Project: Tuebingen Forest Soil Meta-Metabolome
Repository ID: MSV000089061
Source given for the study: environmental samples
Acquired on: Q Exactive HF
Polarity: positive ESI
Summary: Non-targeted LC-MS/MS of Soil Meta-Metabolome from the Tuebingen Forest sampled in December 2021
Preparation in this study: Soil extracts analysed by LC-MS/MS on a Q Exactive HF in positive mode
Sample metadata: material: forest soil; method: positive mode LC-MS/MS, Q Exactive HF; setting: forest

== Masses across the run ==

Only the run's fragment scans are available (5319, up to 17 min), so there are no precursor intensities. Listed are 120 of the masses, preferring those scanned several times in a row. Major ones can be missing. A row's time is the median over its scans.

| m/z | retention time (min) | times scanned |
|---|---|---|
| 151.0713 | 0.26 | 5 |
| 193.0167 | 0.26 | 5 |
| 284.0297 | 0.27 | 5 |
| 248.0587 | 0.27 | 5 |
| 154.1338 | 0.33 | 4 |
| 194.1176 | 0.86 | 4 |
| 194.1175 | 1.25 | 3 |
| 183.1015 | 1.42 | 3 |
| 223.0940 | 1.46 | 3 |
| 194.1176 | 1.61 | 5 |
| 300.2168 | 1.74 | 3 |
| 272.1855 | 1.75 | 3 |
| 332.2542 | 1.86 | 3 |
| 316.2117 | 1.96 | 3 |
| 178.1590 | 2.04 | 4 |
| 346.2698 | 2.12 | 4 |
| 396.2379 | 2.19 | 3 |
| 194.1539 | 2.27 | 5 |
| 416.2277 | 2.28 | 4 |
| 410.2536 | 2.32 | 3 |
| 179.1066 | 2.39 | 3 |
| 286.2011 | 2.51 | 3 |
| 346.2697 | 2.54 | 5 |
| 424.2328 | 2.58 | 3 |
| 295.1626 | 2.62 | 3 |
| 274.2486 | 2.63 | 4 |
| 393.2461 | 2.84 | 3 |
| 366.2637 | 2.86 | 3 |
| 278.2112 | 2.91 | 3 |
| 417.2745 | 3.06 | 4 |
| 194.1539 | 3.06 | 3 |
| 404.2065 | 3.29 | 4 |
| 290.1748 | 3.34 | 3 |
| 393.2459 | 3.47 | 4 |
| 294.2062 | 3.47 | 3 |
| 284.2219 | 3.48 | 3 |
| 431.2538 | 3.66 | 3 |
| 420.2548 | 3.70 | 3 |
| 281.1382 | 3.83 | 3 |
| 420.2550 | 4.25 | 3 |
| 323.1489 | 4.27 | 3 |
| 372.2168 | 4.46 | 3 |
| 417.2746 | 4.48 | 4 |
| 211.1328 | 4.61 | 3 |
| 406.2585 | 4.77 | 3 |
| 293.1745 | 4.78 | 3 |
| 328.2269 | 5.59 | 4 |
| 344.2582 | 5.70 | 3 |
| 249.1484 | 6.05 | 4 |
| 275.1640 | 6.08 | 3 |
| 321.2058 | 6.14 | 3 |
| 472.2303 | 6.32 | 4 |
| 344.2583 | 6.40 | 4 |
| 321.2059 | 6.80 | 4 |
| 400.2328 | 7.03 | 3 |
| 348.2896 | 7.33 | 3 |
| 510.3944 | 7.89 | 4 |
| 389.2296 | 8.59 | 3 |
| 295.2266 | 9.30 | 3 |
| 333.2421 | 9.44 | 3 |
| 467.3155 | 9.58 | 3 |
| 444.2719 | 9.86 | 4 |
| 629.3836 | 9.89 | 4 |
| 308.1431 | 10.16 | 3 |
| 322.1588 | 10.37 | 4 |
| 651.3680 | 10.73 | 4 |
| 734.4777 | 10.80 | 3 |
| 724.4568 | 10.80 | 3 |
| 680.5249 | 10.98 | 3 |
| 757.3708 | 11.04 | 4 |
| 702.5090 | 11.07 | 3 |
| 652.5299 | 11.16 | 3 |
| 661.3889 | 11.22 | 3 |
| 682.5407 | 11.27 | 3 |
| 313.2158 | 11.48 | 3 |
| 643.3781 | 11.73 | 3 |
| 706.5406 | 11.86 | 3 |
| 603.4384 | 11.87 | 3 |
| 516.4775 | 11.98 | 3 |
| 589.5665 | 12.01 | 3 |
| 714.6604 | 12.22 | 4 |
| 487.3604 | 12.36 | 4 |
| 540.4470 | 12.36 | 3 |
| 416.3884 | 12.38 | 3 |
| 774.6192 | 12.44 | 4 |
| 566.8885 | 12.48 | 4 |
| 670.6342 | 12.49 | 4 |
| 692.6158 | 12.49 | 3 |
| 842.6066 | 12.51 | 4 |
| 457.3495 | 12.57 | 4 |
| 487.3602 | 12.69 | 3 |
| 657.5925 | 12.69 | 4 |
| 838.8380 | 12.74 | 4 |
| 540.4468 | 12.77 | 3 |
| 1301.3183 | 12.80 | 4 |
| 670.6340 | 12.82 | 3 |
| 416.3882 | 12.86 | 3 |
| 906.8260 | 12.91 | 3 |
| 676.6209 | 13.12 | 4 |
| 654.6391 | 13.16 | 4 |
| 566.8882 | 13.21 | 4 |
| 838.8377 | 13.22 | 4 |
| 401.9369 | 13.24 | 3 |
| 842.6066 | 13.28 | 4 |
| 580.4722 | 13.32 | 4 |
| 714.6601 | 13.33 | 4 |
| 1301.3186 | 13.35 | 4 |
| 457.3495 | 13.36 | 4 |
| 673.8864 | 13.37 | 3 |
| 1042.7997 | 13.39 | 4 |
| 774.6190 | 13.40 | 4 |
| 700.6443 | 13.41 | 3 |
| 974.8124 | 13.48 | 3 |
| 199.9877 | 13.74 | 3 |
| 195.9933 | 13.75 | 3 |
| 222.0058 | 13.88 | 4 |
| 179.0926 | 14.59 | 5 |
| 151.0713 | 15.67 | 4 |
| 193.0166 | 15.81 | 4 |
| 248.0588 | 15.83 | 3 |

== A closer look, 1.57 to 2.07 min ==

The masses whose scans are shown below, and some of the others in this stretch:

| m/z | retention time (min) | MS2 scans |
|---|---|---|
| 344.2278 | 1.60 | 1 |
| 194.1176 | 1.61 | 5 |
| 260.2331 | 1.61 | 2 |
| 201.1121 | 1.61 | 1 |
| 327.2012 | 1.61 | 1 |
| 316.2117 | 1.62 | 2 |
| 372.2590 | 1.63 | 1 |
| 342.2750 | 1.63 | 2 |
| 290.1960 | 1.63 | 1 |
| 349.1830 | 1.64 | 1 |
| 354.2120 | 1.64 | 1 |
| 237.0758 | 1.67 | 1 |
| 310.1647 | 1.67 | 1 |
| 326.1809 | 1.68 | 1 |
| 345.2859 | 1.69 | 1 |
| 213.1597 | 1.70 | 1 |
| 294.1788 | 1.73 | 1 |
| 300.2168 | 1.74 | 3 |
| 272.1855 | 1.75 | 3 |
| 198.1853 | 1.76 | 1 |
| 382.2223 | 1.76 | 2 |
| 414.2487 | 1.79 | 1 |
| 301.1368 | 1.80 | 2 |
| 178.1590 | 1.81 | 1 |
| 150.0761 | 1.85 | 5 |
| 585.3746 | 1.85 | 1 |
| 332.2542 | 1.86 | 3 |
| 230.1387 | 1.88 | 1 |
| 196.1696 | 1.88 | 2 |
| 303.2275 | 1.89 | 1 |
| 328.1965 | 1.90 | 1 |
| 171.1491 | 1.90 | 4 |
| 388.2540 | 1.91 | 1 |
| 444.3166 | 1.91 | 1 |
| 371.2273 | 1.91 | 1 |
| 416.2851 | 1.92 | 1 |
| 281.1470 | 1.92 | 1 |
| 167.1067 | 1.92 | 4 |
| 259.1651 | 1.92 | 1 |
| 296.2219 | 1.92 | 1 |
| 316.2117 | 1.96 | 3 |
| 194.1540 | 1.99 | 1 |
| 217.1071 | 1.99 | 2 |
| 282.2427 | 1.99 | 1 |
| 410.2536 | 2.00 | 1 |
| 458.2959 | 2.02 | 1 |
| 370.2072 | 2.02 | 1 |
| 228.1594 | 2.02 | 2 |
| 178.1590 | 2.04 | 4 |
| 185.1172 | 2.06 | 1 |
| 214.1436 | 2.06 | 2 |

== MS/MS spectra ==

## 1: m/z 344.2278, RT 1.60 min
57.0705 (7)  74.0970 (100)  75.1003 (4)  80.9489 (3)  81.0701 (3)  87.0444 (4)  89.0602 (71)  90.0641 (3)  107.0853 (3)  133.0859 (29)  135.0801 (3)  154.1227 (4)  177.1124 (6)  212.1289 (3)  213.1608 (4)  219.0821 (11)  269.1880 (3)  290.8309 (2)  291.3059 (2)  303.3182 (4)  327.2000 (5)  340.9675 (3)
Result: Ion formula C14H34NO8+; adduct and structure open.
Assigned peaks: 177.1124 = C8H17O4+; 154.1227 = C9H16NO+; 89.0602 = C4H9O2+; 57.0705 = C4H9+

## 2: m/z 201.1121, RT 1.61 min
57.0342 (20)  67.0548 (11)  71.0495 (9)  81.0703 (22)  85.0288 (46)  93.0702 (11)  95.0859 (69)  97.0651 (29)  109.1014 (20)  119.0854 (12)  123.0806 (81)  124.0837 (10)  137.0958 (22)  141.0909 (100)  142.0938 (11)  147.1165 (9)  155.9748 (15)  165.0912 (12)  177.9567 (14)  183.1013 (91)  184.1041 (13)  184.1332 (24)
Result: C10H17O4+; most likely C10H16O4 as [M+H]+. No structure assigned.
Assigned peaks: 183.1013 = C10H15O3+ (loss of H2O); 165.0912 = C10H13O2+ (loss of 2 H2O); 141.0909 = C8H13O2+ (loss of C2H4O2); 137.0958 = C9H13O+ (loss of CH2O2 + H2O); 123.0806 = C8H11O+ (loss of C2H6O3); 119.0854 = C9H11+; 109.1014 = C8H13+ (loss of C2H4O4); 97.0651 = C6H9O+ (loss of C4H8O3); 95.0859 = C7H11+ (loss of C3H6O4); 93.0702 = C7H9+ (loss of C3H8O4); 85.0288 = C4H5O2+ (loss of C6H12O2); 81.0703 = C6H9+ (loss of C4H8O4); 71.0495 = C4H7O+ (loss of C6H10O3); 67.0548 = C5H7+ (loss of C5H10O4); 57.0342 = C3H5O+ (loss of C7H12O3)

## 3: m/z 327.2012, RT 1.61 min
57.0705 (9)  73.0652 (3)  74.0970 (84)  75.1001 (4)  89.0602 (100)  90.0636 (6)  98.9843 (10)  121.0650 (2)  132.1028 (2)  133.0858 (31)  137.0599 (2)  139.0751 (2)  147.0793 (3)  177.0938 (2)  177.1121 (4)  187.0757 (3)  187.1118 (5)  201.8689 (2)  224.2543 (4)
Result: [M+H]+ of C14H30O8, probably heptaethylene glycol, OCCOCCOCCOCCOCCOCCOCCO. This scan alone may not settle the call.
Assigned peaks: 177.1121 = C8H17O4+ (*CCOCCOCCOCCO); 89.0602 = C4H9O2+ (*CCOCCO); 57.0705 = C4H9+
Structure candidates for C14H30O8 [M+H]+, most likely first: heptaethylene glycol, OCCOCCOCCOCCOCCOCCOCCO, p=0.89; none of these, p=0.11

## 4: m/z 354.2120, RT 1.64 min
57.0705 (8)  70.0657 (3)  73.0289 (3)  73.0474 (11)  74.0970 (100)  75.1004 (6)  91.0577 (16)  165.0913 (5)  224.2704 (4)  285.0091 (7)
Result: Ion formula probably C15H32NO8+. This ion alone may not settle the call.
Assigned peaks: 165.0913 = C10H13O2+; 74.0970 = C4H12N+; 57.0705 = C4H9+

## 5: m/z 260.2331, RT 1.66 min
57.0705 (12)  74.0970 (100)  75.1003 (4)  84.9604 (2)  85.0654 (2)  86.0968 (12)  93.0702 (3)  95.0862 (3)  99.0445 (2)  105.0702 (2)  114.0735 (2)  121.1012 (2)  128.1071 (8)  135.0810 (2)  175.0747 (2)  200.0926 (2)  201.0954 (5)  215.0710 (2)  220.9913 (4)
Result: Fragments with one fitting formula: 128.1071 C7H14NO+, 86.0968 C5H12N+, 74.0970 C4H12N+. Candidate ion formulas, none certain: C13H30N3O2+, score 0.40.

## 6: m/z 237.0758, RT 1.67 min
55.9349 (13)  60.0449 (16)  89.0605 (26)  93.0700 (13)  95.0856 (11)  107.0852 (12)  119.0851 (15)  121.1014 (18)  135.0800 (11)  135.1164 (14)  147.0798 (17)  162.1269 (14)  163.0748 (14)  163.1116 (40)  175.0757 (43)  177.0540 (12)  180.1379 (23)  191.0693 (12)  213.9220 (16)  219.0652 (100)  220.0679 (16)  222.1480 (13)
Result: Ion formula C12H13O5+; adduct and structure open.
Assigned peaks: 219.0652 = C12H11O4+ (loss of H2O); 177.0540 = C10H9O3+ (loss of C2H4O2); 175.0757 = C11H11O2+ (loss of CH2O3); 163.0748 = C10H11O2+ (loss of C2H2O3); 147.0798 = C10H11O+ (loss of C2H2O4); 135.0800 = C9H11O+ (loss of C3H2O4); 119.0851 = C9H11+ (loss of C3H2O5); 107.0852 = C8H11+ (loss of C4H2O5); 93.0700 = C7H9+ (loss of C5H4O5); 89.0605 = C4H9O2+ (loss of C8H4O3)

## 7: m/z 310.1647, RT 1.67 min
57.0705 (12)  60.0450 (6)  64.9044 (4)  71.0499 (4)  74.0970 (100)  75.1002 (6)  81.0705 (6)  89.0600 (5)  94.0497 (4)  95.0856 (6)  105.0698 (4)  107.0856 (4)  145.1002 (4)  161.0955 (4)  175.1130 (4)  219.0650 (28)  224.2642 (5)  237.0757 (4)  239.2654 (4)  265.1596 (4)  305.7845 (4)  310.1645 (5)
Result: Ion formula probably C16H24NO5+. The call may need more than this one scan.
Assigned peaks: 310.1645 = C16H24NO5+ precursor; 237.0757 = C12H13O5+ (loss of C4H11N); 107.0856 = C8H11+; 95.0856 = C7H11+; 89.0600 = C4H9O2+; 81.0705 = C6H9+; 74.0970 = C4H12N+; 60.0450 = C2H6NO+; 57.0705 = C4H9+

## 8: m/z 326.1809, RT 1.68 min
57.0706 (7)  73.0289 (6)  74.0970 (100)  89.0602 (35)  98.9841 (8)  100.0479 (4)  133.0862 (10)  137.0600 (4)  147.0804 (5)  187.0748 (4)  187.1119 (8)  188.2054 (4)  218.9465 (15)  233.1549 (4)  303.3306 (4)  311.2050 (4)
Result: Candidate ion formulas, none certain: C13H28NO8+, score 0.70. Under C13H28NO8+: fragments: 147.0804 C10H11O+, 89.0602 C4H9O2+, 73.0289 C3H5O2+, 57.0706 C4H9+.

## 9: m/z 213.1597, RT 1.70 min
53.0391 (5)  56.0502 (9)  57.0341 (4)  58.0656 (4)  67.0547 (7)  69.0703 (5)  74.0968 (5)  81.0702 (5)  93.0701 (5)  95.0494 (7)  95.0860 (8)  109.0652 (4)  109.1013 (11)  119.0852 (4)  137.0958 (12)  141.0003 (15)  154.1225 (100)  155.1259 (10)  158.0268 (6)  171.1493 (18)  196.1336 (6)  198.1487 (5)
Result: Ion formula probably C11H21N2O2+.
Assigned peaks: 196.1336 = C11H18NO2+ (loss of NH3); 171.1493 = C9H19N2O+ (loss of C2H2O); 154.1225 = C9H16NO+ (loss of C2H5NO); 137.0958 = C9H13O+ (loss of C2H8N2O); 119.0852 = C9H11+; 109.1013 = C8H13+ (loss of C3H8N2O2); 95.0860 = C7H11+ (loss of C4H10N2O2); 95.0494 = C6H7O+ (loss of C5H14N2O); 93.0701 = C7H9+ (loss of C4H12N2O2); 81.0702 = C6H9+ (loss of C5H12N2O2); 74.0968 = C4H12N+ (loss of C7H9NO2); 69.0703 = C5H9+ (loss of C6H12N2O2); 67.0547 = C5H7+ (loss of C6H14N2O2); 58.0656 = C3H8N+ (loss of C8H13NO2); 57.0341 = C3H5O+ (loss of C8H16N2O); 56.0502 = C3H6N+ (loss of C8H15NO2); 53.0391 = C4H5+ (loss of C7H16N2O2)

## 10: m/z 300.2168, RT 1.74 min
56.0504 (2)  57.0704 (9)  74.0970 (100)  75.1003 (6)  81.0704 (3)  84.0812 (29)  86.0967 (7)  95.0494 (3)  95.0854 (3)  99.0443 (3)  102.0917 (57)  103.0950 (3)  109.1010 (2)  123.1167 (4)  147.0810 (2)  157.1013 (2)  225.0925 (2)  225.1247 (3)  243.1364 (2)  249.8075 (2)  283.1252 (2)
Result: Ion formula C16H30NO4+; adduct and structure open.
Assigned peaks: 102.0917 = C5H12NO+ (loss of C11H18O3); 86.0967 = C5H12N+; 84.0812 = C5H10N+; 74.0970 = C4H12N+; 57.0704 = C4H9+

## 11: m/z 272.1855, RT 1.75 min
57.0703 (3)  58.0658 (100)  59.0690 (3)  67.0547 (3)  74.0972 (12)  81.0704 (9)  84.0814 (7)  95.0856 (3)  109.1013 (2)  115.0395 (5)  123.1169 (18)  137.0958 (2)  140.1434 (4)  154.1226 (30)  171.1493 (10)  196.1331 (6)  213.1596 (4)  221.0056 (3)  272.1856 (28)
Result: C14H26NO4+; most likely C14H25NO4 as [M+H]+. No structure assigned.
Assigned peaks: 272.1856 = C14H26NO4+ precursor; 196.1331 = C11H18NO2+ (loss of C3H8O2); 154.1226 = C9H16NO+ (loss of C5H10O3); 140.1434 = C9H18N+ (loss of C5H8O4); 115.0395 = C5H7O3+ (loss of C9H19NO); 84.0814 = C5H10N+ (loss of C9H16O4); 81.0704 = C6H9+ (loss of C8H17NO4); 74.0972 = C4H12N+ (loss of C10H14O4); 58.0658 = C3H8N+
Structure candidates for C14H25NO4 [M+H]+, most likely first: CC1(C)CC(OC(=O)CCCC(=O)O)CC(C)(C)N1, p=0.11; COC(=O)CCC(=O)OC1CC(C)(C)NC(C)(C)C1, p=0.09; none of these, p=0.80

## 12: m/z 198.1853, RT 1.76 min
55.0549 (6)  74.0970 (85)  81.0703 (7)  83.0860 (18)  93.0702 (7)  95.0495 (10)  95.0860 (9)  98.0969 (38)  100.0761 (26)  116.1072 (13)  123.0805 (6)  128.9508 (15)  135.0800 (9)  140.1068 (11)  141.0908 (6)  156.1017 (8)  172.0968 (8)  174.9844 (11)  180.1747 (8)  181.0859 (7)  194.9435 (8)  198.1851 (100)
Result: C12H24NO+; most likely C12H23NO as [M+H]+. No structure assigned.
Assigned peaks: 198.1851 = C12H24NO+ precursor; 180.1747 = C12H22N+ (loss of H2O); 140.1068 = C8H14NO+ (loss of C4H10); 116.1072 = C6H14NO+ (loss of C6H10); 100.0761 = C5H10NO+ (loss of C7H14); 98.0969 = C6H12N+ (loss of C6H12O); 95.0860 = C7H11+ (loss of C5H13NO); 95.0495 = C6H7O+; 93.0702 = C7H9+; 83.0860 = C6H11+ (loss of C6H13NO); 81.0703 = C6H9+ (loss of C6H15NO); 74.0970 = C4H12N+ (loss of C8H12O); 55.0549 = C4H7+ (loss of C8H17NO)

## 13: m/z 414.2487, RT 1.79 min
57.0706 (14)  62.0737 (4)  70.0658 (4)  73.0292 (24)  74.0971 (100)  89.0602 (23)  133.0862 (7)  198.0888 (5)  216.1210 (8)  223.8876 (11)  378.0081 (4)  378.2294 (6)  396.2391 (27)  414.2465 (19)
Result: Mass differences fit H2O to 396.2391. Fragments with one fitting formula: 89.0602 C4H9O2+. Often a marker: 89.0602 (polyethylene glycol unit); isomers are possible.

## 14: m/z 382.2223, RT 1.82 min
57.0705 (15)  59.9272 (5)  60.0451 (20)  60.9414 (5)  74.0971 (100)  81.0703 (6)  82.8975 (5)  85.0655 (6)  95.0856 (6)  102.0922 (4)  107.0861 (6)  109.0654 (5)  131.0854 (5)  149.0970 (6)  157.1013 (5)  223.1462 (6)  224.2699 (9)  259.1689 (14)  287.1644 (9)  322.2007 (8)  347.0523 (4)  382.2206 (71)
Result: Fragments with one fitting formula: 157.1013 C12H13+, 109.0654 C7H9O+, 107.0861 C8H11+, 95.0856 C7H11+, 81.0703 C6H9+.

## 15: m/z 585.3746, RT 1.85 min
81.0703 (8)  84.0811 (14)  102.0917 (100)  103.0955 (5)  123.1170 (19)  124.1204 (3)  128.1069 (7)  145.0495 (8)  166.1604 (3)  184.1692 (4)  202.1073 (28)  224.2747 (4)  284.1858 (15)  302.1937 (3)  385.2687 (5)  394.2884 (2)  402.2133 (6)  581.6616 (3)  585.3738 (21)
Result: Ion formula probably C30H53N2O9+.
Assigned peaks: 585.3738 = C30H53N2O9+ precursor; 402.2133 = C19H32NO8+ (loss of C11H21NO); 284.1858 = C15H26NO4+; 202.1073 = C9H16NO4+; 145.0495 = C6H9O4+; 128.1069 = C7H14NO+; 102.0917 = C5H12NO+; 84.0811 = C5H10N+; 81.0703 = C6H9+
Structure candidates for C30H52N2O9 [M+H]+, most likely first: CC1(C)CC(OC(=O)CCC(=O)OC2CC(C)(C)N(CCOC(=O)CCC(=O)O)C(C)(C)C2)CC(C)(C)N1CCO (in silico), p=0.10; none of these, p=0.90

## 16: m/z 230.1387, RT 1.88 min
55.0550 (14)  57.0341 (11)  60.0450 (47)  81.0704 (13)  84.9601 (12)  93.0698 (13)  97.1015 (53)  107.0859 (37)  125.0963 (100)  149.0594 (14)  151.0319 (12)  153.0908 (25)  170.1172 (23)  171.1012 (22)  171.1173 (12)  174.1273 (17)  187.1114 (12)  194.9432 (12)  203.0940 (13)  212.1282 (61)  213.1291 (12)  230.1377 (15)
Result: Ion formula probably C11H20NO4+.
Assigned peaks: 230.1377 = C11H20NO4+ precursor; 212.1282 = C11H18NO3+ (loss of H2O); 171.1012 = C9H15O3+ (loss of C2H5NO); 170.1172 = C9H16NO2+ (loss of C2H4O2); 153.0908 = C9H13O2+ (loss of C2H7NO2); 149.0594 = C9H9O2+; 125.0963 = C8H13O+ (loss of C3H7NO3); 107.0859 = C8H11+ (loss of C3H9NO4); 97.1015 = C7H13+ (loss of C4H7NO4); 93.0698 = C7H9+ (loss of C4H11NO4); 81.0704 = C6H9+ (loss of C5H11NO4); 60.0450 = C2H6NO+ (loss of C9H14O3); 57.0341 = C3H5O+ (loss of C8H15NO3); 55.0550 = C4H7+ (loss of C7H13NO4)

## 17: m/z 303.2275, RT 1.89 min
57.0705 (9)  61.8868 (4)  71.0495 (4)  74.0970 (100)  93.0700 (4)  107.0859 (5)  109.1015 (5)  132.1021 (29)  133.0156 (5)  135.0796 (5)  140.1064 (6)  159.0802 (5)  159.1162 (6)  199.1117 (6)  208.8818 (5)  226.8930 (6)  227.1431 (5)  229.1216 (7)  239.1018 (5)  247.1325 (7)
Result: Ion formula C15H31N2O4+; adduct and structure open. This ion alone may not settle the call.
Assigned peaks: 159.0802 = C11H11O+; 140.1064 = C8H14NO+ (loss of C7H17NO3); 132.1021 = C6H14NO2+ (loss of C9H17NO2); 109.1015 = C8H13+ (loss of C7H18N2O4); 107.0859 = C8H11+; 93.0700 = C7H9+; 74.0970 = C4H12N+; 57.0705 = C4H9+

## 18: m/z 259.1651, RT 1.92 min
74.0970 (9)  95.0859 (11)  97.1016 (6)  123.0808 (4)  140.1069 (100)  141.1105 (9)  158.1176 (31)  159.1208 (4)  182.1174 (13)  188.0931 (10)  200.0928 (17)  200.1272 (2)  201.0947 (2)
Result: Ion formula C12H23N2O4+; adduct and structure open.
Assigned peaks: 200.0928 = C9H14NO4+ (loss of C3H9N); 182.1174 = C10H16NO2+ (loss of C2H7NO2); 158.1176 = C8H16NO2+ (loss of C4H7NO2); 140.1069 = C8H14NO+ (loss of C4H9NO3); 123.0808 = C8H11O+ (loss of C4H12N2O3); 97.1016 = C7H13+ (loss of C5H10N2O4); 95.0859 = C7H11+ (loss of C5H12N2O4); 74.0970 = C4H12N+ (loss of C8H11NO4)

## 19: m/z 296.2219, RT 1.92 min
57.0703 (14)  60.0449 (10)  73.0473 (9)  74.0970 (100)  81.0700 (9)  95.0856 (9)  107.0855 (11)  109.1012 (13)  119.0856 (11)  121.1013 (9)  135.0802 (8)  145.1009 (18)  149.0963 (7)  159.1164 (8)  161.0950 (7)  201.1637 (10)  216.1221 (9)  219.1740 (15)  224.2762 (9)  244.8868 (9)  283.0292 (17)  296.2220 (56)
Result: Ion formula C17H30NO3+; adduct and structure open.
Assigned peaks: 296.2220 = C17H30NO3+ precursor; 219.1740 = C15H23O+ (loss of C2H7NO2); 201.1637 = C15H21+; 135.0802 = C9H11O+ (loss of C8H19NO2); 119.0856 = C9H11+ (loss of C8H19NO3); 109.1012 = C8H13+ (loss of C9H17NO3); 107.0855 = C8H11+ (loss of C9H19NO3); 95.0856 = C7H11+; 81.0700 = C6H9+; 57.0703 = C4H9+

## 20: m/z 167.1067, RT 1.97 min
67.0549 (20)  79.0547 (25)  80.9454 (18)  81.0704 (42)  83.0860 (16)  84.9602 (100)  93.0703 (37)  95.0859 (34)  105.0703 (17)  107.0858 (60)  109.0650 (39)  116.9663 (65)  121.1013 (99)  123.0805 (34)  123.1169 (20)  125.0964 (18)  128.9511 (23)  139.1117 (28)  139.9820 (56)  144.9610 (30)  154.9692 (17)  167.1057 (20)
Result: C10H15O2+; most likely C10H14O2 as [M+H]+. No structure assigned.
Assigned peaks: 167.1057 = C10H15O2+ precursor; 139.1117 = C9H15O+ (loss of CO); 125.0964 = C8H13O+ (loss of C2H2O); 123.0805 = C8H11O+ (loss of C2H4O); 109.0650 = C7H9O+ (loss of C3H6O); 107.0858 = C8H11+ (loss of C2H4O2); 105.0703 = C8H9+ (loss of C2H6O2); 95.0859 = C7H11+ (loss of C3H4O2); 93.0703 = C7H9+ (loss of C3H6O2); 83.0860 = C6H11+ (loss of C4H4O2); 81.0704 = C6H9+ (loss of C4H6O2); 79.0547 = C6H7+ (loss of C4H8O2); 67.0549 = C5H7+ (loss of C5H8O2)

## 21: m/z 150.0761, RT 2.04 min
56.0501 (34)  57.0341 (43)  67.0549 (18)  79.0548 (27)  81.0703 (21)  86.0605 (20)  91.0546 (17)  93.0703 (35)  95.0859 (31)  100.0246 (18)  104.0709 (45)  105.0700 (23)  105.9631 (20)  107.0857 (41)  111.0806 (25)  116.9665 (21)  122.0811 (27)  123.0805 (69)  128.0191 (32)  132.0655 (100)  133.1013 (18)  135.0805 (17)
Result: C5H12NO4+; most likely C5H11NO4 as [M+H]+. No structure assigned. Much of the strong signal is not assigned to this ion.

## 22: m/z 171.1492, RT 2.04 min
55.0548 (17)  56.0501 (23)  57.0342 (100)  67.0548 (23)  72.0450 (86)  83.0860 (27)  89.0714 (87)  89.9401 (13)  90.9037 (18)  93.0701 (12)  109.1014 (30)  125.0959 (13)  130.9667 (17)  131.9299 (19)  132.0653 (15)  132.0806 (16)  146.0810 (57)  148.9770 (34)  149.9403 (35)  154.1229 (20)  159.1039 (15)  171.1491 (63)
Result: C9H19N2O+; most likely C9H18N2O as [M+H]+. No structure assigned.
Assigned peaks: 171.1491 = C9H19N2O+ precursor; 154.1229 = C9H16NO+ (loss of NH3); 125.0959 = C8H13O+ (loss of CH6N2); 109.1014 = C8H13+ (loss of CH6N2O); 93.0701 = C7H9+; 89.0714 = C3H9N2O+ (loss of C6H10); 83.0860 = C6H11+ (loss of C3H8N2O); 72.0450 = C3H6NO+ (loss of C6H13N); 67.0548 = C5H7+ (loss of C4H12N2O); 57.0342 = C3H5O+ (loss of C6H14N2); 56.0501 = C3H6N+ (loss of C6H13NO); 55.0548 = C4H7+ (loss of C5H12N2O)

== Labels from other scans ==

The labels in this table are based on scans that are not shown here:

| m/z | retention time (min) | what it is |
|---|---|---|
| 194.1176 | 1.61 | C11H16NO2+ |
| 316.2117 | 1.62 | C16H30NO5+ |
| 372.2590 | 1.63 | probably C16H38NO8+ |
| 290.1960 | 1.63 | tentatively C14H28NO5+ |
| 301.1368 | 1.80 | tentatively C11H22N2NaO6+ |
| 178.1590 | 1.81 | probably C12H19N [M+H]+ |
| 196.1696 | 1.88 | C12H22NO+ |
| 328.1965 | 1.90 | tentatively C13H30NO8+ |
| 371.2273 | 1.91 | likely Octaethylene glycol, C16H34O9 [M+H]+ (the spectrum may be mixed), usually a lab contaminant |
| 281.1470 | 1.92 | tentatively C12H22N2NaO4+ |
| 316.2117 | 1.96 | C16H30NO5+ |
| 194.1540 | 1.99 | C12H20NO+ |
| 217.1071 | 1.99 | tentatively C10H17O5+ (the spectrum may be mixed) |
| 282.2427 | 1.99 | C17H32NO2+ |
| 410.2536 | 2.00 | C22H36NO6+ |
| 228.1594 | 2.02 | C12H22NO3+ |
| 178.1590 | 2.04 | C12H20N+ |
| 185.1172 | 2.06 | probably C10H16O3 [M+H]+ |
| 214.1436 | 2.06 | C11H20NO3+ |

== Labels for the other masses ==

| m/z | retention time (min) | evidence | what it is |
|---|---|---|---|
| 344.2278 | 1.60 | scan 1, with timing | probably [M+NH4]+ of the molecule that gives 327.2012 (likely heptaethylene glycol), usually a lab contaminant |
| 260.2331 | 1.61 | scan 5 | unknown |
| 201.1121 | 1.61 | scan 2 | probably C10H16O4 [M+H]+ |
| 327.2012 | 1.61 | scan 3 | likely heptaethylene glycol, C14H30O8 [M+H]+, usually a lab contaminant |
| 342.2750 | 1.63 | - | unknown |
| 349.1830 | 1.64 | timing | probably [M+Na]+ of the molecule that gives 327.2012 (likely heptaethylene glycol), usually a lab contaminant |
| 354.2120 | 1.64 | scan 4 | tentatively C15H32NO8+ |
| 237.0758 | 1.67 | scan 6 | C12H13O5+ |
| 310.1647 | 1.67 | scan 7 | tentatively C16H24NO5+ |
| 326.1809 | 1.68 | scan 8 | unknown |
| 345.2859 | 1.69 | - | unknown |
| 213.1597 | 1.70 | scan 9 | tentatively C11H21N2O2+ |
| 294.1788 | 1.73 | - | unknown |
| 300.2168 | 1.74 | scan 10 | C16H30NO4+ |
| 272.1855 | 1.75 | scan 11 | probably C14H25NO4 [M+H]+ |
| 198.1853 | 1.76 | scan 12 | probably C12H23NO [M+H]+ |
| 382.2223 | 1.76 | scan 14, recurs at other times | unknown (perhaps background, or a peak's tail) |
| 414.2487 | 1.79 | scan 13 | unknown |
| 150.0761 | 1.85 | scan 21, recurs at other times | probably C5H11NO4 [M+H]+ (the spectrum may be mixed) (perhaps background, or a peak's tail) |
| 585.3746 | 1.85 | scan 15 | tentatively C30H53N2O9+ |
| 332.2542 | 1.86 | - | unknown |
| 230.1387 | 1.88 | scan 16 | tentatively C11H20NO4+ |
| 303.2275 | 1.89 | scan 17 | probably C15H31N2O4+ |
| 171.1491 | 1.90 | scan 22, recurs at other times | probably C9H18N2O [M+H]+ (perhaps background, or a peak's tail) |
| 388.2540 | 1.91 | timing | probably [M+NH4]+ of the molecule that gives 371.2273 (likely Octaethylene glycol), usually a lab contaminant |
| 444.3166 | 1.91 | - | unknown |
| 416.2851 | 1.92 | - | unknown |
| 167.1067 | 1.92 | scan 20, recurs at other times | probably C10H14O2 [M+H]+ (perhaps background, or a peak's tail) |
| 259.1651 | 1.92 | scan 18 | C12H23N2O4+ |
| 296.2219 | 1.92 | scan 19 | C17H30NO3+ |
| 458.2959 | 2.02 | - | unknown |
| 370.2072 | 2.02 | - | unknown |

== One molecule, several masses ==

- At 1.61 min, 3 masses probably come from one molecule, likely heptaethylene glycol (C14H30O8), usually a lab contaminant: 327.2012 [M+H]+, 349.1830 [M+Na]+ and 344.2278 [M+NH4]+.
- At 1.91 min, 2 masses probably come from one molecule, likely Octaethylene glycol (C16H34O9), usually a lab contaminant: 371.2273 [M+H]+ and 388.2540 [M+NH4]+.